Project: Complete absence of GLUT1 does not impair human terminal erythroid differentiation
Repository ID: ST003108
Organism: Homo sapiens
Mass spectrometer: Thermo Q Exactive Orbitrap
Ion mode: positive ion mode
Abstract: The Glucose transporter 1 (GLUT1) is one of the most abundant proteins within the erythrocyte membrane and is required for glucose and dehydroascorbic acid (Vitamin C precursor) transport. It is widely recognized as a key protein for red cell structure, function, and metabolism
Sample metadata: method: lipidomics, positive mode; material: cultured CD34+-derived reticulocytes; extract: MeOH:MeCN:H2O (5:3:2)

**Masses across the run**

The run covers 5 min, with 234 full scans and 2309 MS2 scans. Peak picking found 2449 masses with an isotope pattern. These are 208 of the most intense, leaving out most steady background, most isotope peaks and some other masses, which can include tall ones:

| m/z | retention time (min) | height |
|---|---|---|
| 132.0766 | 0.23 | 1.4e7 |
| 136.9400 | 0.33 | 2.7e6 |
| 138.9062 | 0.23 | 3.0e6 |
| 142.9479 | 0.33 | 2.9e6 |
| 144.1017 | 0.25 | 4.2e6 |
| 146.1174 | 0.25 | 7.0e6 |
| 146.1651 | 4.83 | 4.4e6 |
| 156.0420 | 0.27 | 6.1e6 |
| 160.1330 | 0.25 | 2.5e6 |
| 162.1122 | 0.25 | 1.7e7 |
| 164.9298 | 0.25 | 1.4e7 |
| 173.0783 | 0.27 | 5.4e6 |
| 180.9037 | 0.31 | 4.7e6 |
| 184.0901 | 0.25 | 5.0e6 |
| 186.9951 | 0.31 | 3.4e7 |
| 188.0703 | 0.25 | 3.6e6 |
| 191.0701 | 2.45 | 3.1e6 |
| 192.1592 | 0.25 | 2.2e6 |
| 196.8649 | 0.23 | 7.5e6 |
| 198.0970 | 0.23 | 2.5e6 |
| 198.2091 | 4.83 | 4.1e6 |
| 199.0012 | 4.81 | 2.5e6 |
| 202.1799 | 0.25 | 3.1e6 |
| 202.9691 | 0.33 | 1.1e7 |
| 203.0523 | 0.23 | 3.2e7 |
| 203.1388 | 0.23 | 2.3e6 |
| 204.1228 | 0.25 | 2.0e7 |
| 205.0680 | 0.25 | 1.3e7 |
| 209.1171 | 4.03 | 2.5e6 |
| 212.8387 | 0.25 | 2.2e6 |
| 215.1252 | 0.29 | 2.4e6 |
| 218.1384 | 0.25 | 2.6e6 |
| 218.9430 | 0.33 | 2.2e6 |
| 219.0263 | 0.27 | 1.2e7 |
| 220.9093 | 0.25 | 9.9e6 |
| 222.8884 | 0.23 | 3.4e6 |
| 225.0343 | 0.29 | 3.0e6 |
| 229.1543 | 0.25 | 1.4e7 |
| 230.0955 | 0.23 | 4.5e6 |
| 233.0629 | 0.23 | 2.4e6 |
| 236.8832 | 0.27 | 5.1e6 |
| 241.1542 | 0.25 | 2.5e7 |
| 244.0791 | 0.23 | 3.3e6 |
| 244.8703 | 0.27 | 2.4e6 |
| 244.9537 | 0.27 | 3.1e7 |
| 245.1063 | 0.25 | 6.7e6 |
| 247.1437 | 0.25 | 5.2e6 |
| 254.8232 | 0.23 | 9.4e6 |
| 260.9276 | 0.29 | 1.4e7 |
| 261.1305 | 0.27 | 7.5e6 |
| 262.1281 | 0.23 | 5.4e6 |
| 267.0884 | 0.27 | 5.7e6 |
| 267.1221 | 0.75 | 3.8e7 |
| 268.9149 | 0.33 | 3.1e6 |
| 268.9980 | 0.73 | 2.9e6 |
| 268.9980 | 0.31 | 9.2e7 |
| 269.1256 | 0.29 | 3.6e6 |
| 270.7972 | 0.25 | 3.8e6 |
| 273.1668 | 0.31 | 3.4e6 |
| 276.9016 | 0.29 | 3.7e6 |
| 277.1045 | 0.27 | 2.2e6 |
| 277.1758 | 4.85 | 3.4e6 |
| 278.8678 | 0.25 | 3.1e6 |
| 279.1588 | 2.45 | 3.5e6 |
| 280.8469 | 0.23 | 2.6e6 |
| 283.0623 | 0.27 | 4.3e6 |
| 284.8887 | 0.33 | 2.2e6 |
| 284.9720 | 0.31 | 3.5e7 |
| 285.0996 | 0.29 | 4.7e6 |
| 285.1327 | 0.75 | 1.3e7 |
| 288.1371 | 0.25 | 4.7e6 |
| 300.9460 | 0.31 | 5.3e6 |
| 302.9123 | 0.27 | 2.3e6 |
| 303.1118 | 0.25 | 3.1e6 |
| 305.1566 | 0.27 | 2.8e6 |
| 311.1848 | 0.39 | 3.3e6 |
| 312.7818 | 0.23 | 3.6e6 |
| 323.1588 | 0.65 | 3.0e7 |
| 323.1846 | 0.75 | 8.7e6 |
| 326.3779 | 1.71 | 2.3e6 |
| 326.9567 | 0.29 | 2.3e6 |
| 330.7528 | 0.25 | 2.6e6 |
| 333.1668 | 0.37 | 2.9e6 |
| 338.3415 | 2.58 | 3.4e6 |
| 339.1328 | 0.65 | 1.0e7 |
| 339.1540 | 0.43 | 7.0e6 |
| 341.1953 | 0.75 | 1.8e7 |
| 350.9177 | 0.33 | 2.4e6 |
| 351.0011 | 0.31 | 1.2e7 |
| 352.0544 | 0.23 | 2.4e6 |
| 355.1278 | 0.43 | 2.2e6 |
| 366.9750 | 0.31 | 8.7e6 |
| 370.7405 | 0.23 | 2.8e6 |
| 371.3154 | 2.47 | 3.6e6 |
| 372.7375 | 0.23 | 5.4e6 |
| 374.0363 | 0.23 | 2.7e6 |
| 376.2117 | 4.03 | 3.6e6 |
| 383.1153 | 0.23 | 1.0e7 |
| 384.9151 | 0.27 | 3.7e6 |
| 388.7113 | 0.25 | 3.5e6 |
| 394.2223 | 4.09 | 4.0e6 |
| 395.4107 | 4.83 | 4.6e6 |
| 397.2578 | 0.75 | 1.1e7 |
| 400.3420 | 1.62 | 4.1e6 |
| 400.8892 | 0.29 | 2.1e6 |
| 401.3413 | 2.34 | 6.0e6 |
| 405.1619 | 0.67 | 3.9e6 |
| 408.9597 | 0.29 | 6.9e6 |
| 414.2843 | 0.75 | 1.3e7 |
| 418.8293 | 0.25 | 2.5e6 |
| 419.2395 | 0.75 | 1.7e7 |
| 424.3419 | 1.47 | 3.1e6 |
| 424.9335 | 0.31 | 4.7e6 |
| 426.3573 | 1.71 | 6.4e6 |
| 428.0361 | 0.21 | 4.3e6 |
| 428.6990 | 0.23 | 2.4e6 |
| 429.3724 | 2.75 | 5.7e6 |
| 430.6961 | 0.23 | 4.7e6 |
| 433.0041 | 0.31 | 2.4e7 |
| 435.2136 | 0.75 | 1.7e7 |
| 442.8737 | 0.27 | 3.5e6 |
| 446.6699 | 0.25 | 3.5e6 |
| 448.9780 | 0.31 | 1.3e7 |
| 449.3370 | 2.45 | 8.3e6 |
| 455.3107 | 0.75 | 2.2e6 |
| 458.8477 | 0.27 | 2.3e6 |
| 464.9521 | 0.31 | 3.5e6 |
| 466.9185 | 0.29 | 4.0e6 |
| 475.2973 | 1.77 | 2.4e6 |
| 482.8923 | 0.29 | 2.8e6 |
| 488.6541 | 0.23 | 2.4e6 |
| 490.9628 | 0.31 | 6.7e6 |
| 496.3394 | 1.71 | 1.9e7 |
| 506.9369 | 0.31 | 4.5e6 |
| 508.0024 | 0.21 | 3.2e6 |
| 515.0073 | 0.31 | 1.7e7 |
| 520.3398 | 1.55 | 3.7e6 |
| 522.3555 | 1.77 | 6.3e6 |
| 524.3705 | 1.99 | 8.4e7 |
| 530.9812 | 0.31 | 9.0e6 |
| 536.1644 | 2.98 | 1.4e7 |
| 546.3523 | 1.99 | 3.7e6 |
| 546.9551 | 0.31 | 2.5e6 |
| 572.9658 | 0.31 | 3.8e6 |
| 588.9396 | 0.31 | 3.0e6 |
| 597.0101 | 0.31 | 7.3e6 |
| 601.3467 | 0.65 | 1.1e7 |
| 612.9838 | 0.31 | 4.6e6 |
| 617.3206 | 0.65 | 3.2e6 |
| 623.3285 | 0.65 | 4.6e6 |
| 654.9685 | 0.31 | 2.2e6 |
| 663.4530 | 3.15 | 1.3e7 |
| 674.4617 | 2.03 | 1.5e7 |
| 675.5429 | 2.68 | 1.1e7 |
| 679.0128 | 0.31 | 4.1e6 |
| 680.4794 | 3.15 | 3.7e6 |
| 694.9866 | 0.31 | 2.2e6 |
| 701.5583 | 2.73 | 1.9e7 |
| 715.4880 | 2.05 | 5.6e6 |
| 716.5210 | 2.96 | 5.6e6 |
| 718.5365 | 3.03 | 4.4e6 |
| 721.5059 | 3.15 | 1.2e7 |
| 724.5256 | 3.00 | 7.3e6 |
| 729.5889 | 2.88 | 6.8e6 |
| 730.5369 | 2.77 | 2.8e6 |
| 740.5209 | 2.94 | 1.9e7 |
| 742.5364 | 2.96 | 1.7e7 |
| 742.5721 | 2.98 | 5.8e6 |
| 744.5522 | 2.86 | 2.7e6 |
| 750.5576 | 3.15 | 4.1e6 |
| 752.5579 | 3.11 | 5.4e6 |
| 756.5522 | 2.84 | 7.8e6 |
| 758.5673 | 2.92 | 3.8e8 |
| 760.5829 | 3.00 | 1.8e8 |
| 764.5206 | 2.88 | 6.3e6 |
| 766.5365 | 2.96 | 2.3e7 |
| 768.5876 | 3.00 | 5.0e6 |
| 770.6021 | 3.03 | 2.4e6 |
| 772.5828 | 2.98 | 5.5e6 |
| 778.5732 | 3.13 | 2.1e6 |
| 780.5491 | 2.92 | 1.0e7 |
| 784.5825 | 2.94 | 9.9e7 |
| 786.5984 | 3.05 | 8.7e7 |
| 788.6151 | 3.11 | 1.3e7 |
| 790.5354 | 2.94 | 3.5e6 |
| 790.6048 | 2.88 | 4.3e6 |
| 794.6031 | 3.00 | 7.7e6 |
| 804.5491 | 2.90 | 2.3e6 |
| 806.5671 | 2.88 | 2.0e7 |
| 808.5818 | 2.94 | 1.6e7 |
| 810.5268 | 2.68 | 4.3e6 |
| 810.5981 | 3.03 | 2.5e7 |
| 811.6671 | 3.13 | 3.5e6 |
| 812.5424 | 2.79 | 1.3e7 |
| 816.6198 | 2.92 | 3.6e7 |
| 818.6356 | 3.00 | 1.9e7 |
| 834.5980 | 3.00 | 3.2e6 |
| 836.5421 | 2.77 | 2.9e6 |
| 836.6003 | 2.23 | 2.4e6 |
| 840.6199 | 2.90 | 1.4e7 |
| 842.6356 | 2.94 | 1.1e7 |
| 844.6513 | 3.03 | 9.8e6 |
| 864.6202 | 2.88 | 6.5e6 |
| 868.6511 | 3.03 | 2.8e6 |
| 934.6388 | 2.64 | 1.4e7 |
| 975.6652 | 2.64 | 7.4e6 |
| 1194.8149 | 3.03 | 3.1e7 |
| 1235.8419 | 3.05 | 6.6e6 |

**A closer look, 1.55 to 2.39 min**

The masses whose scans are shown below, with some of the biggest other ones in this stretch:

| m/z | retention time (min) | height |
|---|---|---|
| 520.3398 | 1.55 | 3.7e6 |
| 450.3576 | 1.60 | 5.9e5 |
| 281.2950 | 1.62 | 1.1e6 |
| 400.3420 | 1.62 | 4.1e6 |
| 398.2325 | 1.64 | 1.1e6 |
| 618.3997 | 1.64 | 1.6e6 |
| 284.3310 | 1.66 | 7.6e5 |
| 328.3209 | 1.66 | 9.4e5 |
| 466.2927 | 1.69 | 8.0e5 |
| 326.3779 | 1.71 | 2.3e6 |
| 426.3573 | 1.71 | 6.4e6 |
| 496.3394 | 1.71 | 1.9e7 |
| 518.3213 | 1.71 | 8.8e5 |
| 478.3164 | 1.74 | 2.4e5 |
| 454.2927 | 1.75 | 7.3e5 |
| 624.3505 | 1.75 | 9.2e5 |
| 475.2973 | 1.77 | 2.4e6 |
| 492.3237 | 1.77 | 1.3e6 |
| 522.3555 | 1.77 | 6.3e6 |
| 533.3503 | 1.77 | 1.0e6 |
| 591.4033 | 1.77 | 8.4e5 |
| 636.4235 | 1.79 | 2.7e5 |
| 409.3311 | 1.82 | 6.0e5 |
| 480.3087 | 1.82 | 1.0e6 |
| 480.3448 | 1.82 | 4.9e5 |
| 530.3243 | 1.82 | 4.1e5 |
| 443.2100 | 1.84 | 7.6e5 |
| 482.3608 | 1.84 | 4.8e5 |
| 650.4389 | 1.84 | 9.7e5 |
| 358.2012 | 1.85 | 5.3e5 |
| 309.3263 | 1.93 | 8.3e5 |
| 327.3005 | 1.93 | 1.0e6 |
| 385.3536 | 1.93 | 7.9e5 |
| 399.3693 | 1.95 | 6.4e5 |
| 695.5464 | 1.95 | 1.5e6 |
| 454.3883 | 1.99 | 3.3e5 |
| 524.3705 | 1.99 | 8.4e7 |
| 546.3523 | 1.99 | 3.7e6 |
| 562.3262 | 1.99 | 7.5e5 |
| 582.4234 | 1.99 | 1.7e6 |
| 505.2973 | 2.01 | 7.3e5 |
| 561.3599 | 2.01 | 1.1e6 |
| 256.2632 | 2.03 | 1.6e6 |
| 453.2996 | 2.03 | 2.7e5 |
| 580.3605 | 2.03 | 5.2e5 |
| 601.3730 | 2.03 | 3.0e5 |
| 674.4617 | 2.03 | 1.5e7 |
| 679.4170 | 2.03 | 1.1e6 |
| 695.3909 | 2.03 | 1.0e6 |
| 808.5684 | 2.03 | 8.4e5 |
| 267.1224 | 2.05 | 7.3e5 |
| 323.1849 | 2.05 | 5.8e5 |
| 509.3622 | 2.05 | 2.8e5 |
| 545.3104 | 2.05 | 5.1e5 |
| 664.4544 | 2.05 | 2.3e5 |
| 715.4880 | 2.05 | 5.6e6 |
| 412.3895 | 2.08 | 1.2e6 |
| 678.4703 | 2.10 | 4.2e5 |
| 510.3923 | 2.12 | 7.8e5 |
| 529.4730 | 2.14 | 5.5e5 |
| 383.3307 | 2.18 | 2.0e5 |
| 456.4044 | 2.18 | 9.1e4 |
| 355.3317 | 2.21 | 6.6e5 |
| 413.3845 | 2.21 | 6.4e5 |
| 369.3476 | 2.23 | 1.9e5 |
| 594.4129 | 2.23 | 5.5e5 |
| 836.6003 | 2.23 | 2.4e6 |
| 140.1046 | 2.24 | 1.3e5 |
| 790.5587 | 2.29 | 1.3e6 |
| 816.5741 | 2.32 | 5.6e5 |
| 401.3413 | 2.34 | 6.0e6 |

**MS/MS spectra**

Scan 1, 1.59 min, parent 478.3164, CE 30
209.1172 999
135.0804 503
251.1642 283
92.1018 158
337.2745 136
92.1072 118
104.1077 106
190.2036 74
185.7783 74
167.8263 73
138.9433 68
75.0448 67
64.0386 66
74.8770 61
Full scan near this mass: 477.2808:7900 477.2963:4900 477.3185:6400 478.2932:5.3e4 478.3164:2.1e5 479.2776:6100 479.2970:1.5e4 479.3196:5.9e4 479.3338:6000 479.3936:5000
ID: Tentatively CC(C)OCC(O)COc1ccc(C(C)(C)c2ccc(OCC(O)COC(C)C)cc2)cc1 (C27H40O6, [M+NH4]+). Class: Benzene and substituted derivatives.
Candidates for C27H40O6 [M+NH4]+, with the chance of each: CC(C)OCC(O)COc1ccc(C(C)(C)c2ccc(OCC(O)COC(C)C)cc2)cc1 (0.57) | something else (0.43)
Peak assignments: 337.2745 C21H37O3+ | 251.1642 C15H23O3+ | 209.1172 C12H17O3+ | 135.0804 C9H11O+ | 75.0448 C3H7O2+

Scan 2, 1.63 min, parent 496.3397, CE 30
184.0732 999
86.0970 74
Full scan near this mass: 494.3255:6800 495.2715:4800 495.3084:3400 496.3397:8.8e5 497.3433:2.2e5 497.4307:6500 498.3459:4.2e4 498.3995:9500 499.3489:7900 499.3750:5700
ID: The ion is C24H51NO7P+. Class: Glycerophospholipids.
Peak assignments: 184.0732 C5H15NO4P+ | 86.0970 C5H12N+

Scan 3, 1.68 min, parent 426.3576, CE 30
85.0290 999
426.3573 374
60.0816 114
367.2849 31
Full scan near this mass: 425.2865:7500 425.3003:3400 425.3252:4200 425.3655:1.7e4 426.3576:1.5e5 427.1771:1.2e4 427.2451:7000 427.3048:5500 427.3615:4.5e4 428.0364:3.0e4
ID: The ion is C25H48NO4+. Class: Fatty Acyls.
Peak assignments: 426.3573 precursor | 85.0290 C4H5O2+ | 60.0816 C3H10N+

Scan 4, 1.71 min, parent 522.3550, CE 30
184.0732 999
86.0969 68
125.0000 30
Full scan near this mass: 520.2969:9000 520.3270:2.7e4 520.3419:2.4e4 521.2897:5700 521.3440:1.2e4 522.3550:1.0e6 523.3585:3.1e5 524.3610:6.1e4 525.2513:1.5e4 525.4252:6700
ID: The ion is C26H53NO7P+. Class: Glycerophospholipids.
Peak assignments: 184.0732 C5H15NO4P+ | 86.0969 C5H12N+

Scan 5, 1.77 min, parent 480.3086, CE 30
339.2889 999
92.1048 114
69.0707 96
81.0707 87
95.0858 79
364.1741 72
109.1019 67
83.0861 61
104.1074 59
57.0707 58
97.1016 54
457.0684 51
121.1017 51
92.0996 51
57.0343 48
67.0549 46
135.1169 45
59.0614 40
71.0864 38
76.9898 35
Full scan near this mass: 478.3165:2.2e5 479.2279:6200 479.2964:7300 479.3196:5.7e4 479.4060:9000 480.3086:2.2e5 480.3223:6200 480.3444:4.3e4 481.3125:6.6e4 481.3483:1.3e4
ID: Lipid: LPE 18:1 (C23H46NO7P, [M+H]+). Double-bond position and branching are not determined.
Peak assignments: 135.1169 C10H15+ | 121.1017 C9H13+ | 109.1019 C8H13+ | 97.1016 C7H13+ | 95.0858 C7H11+ | 83.0861 C6H11+ | 81.0707 C6H9+ | 69.0707 C5H9+ | 67.0549 C5H7+ | 57.0707 C4H9+ | 57.0343 C3H5O+

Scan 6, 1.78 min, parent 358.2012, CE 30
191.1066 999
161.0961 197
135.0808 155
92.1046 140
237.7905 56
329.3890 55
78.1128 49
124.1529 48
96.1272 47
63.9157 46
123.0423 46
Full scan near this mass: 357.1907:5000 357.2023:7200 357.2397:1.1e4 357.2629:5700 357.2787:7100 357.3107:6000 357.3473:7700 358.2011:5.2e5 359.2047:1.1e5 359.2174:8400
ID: The ion is C21H28NO4+. This ion alone may not settle the call.
Peak assignments: 191.1066 C12H15O2+ | 161.0961 C11H13O+ | 135.0808 C9H11O+

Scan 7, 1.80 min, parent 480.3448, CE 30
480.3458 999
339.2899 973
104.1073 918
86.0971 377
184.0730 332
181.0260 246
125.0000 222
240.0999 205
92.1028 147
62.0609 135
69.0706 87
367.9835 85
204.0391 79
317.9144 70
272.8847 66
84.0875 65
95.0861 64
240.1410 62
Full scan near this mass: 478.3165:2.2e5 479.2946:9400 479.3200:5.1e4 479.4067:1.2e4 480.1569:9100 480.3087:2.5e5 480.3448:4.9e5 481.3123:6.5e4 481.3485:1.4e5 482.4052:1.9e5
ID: Tentative: LPC O-16:1 (C24H50NO6P, [M+H]+). (ether lysophosphatidylcholine).
Peak assignments: 480.3458 precursor | 339.2899 C21H39O3+ | 240.0999 C8H19NO5P+ | 184.0730 C5H15NO4P+ | 181.0260 C5H10O5P+ | 125.0000 C2H6O4P+ | 104.1073 C5H14NO+ | 86.0971 C5H12N+

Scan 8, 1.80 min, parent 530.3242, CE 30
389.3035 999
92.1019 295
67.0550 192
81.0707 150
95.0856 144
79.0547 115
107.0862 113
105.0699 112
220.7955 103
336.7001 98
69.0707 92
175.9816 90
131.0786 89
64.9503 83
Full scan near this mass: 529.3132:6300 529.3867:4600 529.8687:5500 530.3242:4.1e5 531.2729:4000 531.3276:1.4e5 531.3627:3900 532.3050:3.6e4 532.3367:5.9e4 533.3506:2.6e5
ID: The ion is C27H49NO7P+. A better scan would help confirm this.

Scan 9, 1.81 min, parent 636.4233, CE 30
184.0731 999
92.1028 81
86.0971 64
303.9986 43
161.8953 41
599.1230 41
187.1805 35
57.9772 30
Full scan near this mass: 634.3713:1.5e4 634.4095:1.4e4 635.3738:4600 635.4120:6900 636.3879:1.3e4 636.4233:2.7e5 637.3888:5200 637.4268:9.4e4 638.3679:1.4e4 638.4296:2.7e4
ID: The ion is C32H63NO9P+. Class: Glycerophospholipids.
Peak assignments: 184.0731 C5H15NO4P+ | 86.0971 C5H12N+

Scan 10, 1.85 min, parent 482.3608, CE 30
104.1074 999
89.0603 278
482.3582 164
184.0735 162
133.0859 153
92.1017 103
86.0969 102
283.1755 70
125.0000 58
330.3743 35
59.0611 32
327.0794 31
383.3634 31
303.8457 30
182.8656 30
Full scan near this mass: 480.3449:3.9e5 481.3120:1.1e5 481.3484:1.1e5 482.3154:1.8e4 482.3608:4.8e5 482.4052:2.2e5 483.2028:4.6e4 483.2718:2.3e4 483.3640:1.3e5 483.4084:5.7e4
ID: A weak lead: LPC O-16:0, C24H52NO6P, [M+H]+.
Peak assignments: 482.3582 precursor | 184.0735 C5H15NO4P+ | 125.0000 C2H6O4P+ | 104.1074 C5H14NO+ | 86.0969 C5H12N+

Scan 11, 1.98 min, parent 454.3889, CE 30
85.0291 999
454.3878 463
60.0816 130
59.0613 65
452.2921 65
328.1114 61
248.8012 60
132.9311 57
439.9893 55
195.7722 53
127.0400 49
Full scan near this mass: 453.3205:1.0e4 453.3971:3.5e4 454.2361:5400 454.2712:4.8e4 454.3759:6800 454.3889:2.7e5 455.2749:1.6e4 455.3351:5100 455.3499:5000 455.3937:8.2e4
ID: Tentative formulas, best first: C27H52NO4+, score 0.48.

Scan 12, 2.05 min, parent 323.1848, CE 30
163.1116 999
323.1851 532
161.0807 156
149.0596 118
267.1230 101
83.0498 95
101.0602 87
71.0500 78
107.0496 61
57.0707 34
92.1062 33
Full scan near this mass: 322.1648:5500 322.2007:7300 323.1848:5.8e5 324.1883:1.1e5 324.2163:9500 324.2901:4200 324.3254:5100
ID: Best ion formula, uncertain: C18H27O5+.
Candidates for C18H26O5 [M+H]+, with the chance of each: CC(C)(C)c1cc(CCC(=O)OCC2(CO)COC2)ccc1O (in silico) (0.14) | something else (0.86)
Peak assignments: 323.1851 precursor | 267.1230 C14H19O5+ (C4H8 lost) | 163.1116 C11H15O+ | 161.0807 C7H13O4+ | 149.0596 C9H9O2+ | 107.0496 C7H7O+ | 101.0602 C5H9O2+ | 83.0498 C5H7O+ | 71.0500 C4H7O+

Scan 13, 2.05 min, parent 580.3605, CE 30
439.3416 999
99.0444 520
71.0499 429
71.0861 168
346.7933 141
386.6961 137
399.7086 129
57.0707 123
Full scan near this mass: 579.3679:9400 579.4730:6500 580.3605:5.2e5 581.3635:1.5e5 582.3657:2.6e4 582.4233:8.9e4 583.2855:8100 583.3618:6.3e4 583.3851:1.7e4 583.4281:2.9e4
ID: The ion is C28H55NO9P+. A better scan would help confirm this.

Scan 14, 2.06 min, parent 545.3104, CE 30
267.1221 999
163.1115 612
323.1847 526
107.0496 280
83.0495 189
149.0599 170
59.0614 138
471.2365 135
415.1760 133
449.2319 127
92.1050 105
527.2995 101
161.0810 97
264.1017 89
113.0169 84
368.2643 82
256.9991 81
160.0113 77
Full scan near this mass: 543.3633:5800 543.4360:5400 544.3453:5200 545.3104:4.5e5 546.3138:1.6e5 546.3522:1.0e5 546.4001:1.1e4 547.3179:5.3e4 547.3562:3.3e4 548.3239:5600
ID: The ion is C31H45O8+.

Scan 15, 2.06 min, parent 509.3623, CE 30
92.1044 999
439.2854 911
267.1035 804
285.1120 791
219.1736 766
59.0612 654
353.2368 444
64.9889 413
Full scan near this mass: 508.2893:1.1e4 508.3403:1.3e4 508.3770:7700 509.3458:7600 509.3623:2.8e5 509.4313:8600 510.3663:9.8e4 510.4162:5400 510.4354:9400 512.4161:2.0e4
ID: Best ion formula, uncertain: C33H49O4+. A better scan would help confirm this.

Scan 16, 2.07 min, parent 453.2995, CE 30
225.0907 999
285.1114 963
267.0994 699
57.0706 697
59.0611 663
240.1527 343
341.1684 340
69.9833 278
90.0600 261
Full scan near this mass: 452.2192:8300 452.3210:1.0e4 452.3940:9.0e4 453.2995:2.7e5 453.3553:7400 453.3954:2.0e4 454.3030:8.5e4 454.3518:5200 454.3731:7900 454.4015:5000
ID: Best ion formula, uncertain: C29H41O4+.

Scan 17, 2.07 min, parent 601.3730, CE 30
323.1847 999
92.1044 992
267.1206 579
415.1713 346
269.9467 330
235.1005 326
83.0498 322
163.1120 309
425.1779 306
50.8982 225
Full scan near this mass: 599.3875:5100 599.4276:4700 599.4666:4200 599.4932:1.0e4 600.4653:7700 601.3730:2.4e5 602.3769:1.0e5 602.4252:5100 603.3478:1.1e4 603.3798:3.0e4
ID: Unknown.

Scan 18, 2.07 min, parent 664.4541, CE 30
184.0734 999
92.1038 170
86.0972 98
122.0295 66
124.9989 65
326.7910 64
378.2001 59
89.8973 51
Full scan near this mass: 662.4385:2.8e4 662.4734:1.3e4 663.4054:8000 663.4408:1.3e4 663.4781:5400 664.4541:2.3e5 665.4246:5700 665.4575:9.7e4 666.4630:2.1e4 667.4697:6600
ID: Likely the lipid PS O-28:1 (C34H66NO9P, [M+H]+). A better scan would help confirm this.
Peak assignments: 184.0734 C5H15NO4P+ | 86.0972 C5H12N+

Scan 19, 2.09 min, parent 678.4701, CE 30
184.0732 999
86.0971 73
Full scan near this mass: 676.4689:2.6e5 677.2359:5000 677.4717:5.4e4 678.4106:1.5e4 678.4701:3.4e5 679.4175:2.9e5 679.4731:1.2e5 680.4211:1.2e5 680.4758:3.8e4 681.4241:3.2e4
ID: The ion is C35H69NO9P+. Class: Glycerophospholipids.
Peak assignments: 184.0732 C5H15NO4P+ | 86.0971 C5H12N+

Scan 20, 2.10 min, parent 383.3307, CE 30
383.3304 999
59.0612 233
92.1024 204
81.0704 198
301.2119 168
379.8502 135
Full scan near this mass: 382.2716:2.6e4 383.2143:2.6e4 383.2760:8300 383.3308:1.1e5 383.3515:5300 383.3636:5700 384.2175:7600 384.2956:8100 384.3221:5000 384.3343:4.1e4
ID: The ion is C27H43O+. A better scan would help confirm this.

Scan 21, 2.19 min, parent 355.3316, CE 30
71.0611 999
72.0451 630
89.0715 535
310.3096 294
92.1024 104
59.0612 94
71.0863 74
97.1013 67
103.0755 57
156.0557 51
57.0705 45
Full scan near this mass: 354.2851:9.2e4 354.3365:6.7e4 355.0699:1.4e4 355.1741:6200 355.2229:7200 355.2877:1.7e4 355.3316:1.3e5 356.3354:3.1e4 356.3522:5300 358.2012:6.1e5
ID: Likely formula C21H42N2O2 ([M+H]+, ion C21H43N2O2+).
Peak assignments: 103.0755 C5H11O2+ | 97.1013 C7H13+ | 89.0715 C3H9N2O+ | 72.0451 C3H6NO+ | 71.0863 C5H11+ | 71.0611 C3H7N2+ | 59.0612 C2H7N2+ | 57.0705 C4H9+

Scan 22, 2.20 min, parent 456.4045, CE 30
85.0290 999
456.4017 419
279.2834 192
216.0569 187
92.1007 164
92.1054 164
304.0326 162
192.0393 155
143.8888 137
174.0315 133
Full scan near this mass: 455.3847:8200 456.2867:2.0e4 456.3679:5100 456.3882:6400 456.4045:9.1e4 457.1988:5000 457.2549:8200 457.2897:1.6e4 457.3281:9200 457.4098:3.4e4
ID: Best ion formula, uncertain: C27H54NO4+.

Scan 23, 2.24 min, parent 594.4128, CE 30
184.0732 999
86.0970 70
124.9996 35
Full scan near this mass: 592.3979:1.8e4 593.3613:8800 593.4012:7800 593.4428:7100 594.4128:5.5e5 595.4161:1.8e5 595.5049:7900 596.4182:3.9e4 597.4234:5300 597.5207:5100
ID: Likely formula C30H60NO8P ([M+H]+, ion C30H61NO8P+). Class: Glycerophospholipids.
Peak assignments: 184.0732 C5H15NO4P+ | 86.0970 C5H12N+

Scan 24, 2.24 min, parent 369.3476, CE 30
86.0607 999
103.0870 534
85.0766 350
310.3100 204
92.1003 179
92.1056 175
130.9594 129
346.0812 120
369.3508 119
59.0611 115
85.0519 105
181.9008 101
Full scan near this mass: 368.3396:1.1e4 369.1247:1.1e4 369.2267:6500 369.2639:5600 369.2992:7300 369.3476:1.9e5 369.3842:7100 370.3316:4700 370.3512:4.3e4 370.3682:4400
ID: Likely formula C22H44N2O2 ([M+H]+, ion C22H45N2O2+).
Candidates for C22H44N2O2 [M+H]+, with the chance of each: CCCCCCCCCCCCCCCCCC(=O)NCCNC(C)=O (in silico) (0.17) | something else (0.83)
Peak assignments: 369.3508 precursor | 103.0870 C4H11N2O+ | 86.0607 C4H8NO+ | 85.0766 C4H9N2+ | 59.0611 C2H7N2+

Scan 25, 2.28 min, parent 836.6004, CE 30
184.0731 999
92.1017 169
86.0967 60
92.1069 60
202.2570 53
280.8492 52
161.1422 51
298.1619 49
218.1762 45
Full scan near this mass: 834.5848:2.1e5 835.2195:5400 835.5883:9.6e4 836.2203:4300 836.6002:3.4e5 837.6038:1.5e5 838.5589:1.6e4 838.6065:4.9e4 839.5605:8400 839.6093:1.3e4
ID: Best ion formula, uncertain: C44H87NO11P+. This ion alone may not settle the call.
Peak assignments: 218.1762 C11H24NO3+ | 184.0731 C5H15NO4P+ | 86.0967 C5H12N+

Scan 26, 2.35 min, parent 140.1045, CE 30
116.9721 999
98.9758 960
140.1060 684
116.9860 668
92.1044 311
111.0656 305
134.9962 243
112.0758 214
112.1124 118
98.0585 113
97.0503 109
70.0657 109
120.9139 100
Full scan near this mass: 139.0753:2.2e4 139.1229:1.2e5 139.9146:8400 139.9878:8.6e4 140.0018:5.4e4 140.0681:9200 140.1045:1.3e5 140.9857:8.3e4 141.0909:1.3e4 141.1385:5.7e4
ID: No annotation. The spectrum may be mixed.

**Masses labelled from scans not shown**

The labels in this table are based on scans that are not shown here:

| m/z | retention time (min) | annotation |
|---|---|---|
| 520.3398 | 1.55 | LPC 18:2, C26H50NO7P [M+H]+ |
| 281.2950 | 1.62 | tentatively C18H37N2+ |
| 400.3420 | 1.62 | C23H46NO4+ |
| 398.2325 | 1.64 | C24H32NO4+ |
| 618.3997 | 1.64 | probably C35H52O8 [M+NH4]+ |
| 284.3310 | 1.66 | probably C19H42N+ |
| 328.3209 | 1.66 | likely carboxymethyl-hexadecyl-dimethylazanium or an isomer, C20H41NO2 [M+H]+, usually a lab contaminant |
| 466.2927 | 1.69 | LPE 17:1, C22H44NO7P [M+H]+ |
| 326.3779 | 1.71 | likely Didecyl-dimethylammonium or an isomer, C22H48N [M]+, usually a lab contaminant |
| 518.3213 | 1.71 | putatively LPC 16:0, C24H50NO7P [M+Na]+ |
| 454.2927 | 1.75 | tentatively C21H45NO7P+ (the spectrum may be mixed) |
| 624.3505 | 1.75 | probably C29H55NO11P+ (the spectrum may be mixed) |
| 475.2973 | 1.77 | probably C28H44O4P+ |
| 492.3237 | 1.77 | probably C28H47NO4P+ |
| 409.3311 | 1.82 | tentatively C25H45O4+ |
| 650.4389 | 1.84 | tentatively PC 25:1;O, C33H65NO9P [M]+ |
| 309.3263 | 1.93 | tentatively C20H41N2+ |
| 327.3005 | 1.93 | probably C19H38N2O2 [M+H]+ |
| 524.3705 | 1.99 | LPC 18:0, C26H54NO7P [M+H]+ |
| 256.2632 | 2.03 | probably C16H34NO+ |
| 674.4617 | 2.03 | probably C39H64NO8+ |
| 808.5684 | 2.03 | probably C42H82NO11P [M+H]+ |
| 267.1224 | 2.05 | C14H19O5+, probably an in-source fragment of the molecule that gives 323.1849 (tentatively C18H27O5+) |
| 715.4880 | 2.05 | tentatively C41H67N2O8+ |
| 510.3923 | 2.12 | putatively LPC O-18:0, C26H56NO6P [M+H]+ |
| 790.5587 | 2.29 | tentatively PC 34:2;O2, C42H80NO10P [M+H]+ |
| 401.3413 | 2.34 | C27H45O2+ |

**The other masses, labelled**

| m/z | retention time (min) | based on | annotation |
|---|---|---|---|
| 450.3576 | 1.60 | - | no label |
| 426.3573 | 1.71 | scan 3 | C25H48NO4+ |
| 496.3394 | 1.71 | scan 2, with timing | probably [M+H]+ of the molecule that gives 518.3213 (putatively LPC 16:0) |
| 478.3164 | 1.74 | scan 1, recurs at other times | tentatively CC(C)OCC(O)COc1ccc(C(C)(C)c2ccc(OCC(O)COC(C)C)cc2)cc1, C27H40O6 [M+NH4]+, usually a lab contaminant (perhaps background, or a peak's tail) |
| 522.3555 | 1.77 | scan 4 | C26H53NO7P+ |
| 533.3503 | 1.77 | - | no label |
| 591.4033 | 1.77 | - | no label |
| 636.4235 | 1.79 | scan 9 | C32H63NO9P+ |
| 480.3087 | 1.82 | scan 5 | LPE 18:1, C23H46NO7P [M+H]+ |
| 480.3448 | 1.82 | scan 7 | tentatively LPC O-16:1 or an isomer, C24H50NO6P [M+H]+ |
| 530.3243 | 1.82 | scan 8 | probably C27H49NO7P+ |
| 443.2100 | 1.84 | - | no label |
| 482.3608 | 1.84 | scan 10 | tentatively LPC O-16:0, C24H52NO6P [M+H]+ |
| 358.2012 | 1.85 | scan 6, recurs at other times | probably C21H28NO4+ (perhaps background, or a peak's tail) |
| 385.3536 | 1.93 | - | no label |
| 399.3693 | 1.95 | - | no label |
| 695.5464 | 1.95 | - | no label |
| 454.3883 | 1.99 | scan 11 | no label |
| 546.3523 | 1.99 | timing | probably [M+Na]+ of the molecule that gives 524.3705 (LPC 18:0) |
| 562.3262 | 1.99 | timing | probably [M+K]+ of the molecule that gives 524.3705 (LPC 18:0) |
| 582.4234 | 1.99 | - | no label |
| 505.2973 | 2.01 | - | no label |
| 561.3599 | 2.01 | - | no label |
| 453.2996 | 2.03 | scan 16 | tentatively C29H41O4+ |
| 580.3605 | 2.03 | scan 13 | probably C28H55NO9P+ |
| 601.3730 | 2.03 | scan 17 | no label |
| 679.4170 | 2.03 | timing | probably [M+Na]+ of the molecule that gives 674.4617 (C39H60O8) |
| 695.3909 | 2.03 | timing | probably [M+K]+ of the molecule that gives 674.4617 (C39H60O8) |
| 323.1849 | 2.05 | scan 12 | tentatively C18H27O5+ |
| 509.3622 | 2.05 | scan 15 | tentatively C33H49O4+ |
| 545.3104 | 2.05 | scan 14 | probably C31H45O8+ |
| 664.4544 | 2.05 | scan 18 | likely PS O-28:1, C34H66NO9P [M+H]+ |
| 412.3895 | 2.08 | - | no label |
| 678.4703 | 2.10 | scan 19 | C35H69NO9P+ |
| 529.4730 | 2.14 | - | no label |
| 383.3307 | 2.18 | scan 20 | probably C27H43O+ |
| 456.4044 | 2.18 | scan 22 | tentatively C27H54NO4+ |
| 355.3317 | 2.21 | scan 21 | probably C21H42N2O2 [M+H]+ |
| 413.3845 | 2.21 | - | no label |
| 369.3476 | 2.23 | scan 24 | probably C22H44N2O2 [M+H]+ |
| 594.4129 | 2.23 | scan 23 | probably C30H60NO8P [M+H]+ |
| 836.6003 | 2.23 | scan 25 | tentatively C44H87NO11P+ |
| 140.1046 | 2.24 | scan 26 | no label |
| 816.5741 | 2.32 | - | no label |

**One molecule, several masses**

- At 1.71 min, 2 masses probably come from one molecule, putatively LPC 16:0 (C24H50NO7P): 518.3213 [M+Na]+ and 496.3394 [M+H]+.
- At 1.99 min, 3 masses probably come from one molecule, LPC 18:0 (C26H54NO7P): 524.3705 [M+H]+, 546.3523 [M+Na]+ and 562.3262 [M+K]+.
- At 2.03 min, 3 masses probably come from one molecule, C39H60O8: 674.4617 [M+NH4]+, 679.4170 [M+Na]+ and 695.3909 [M+K]+.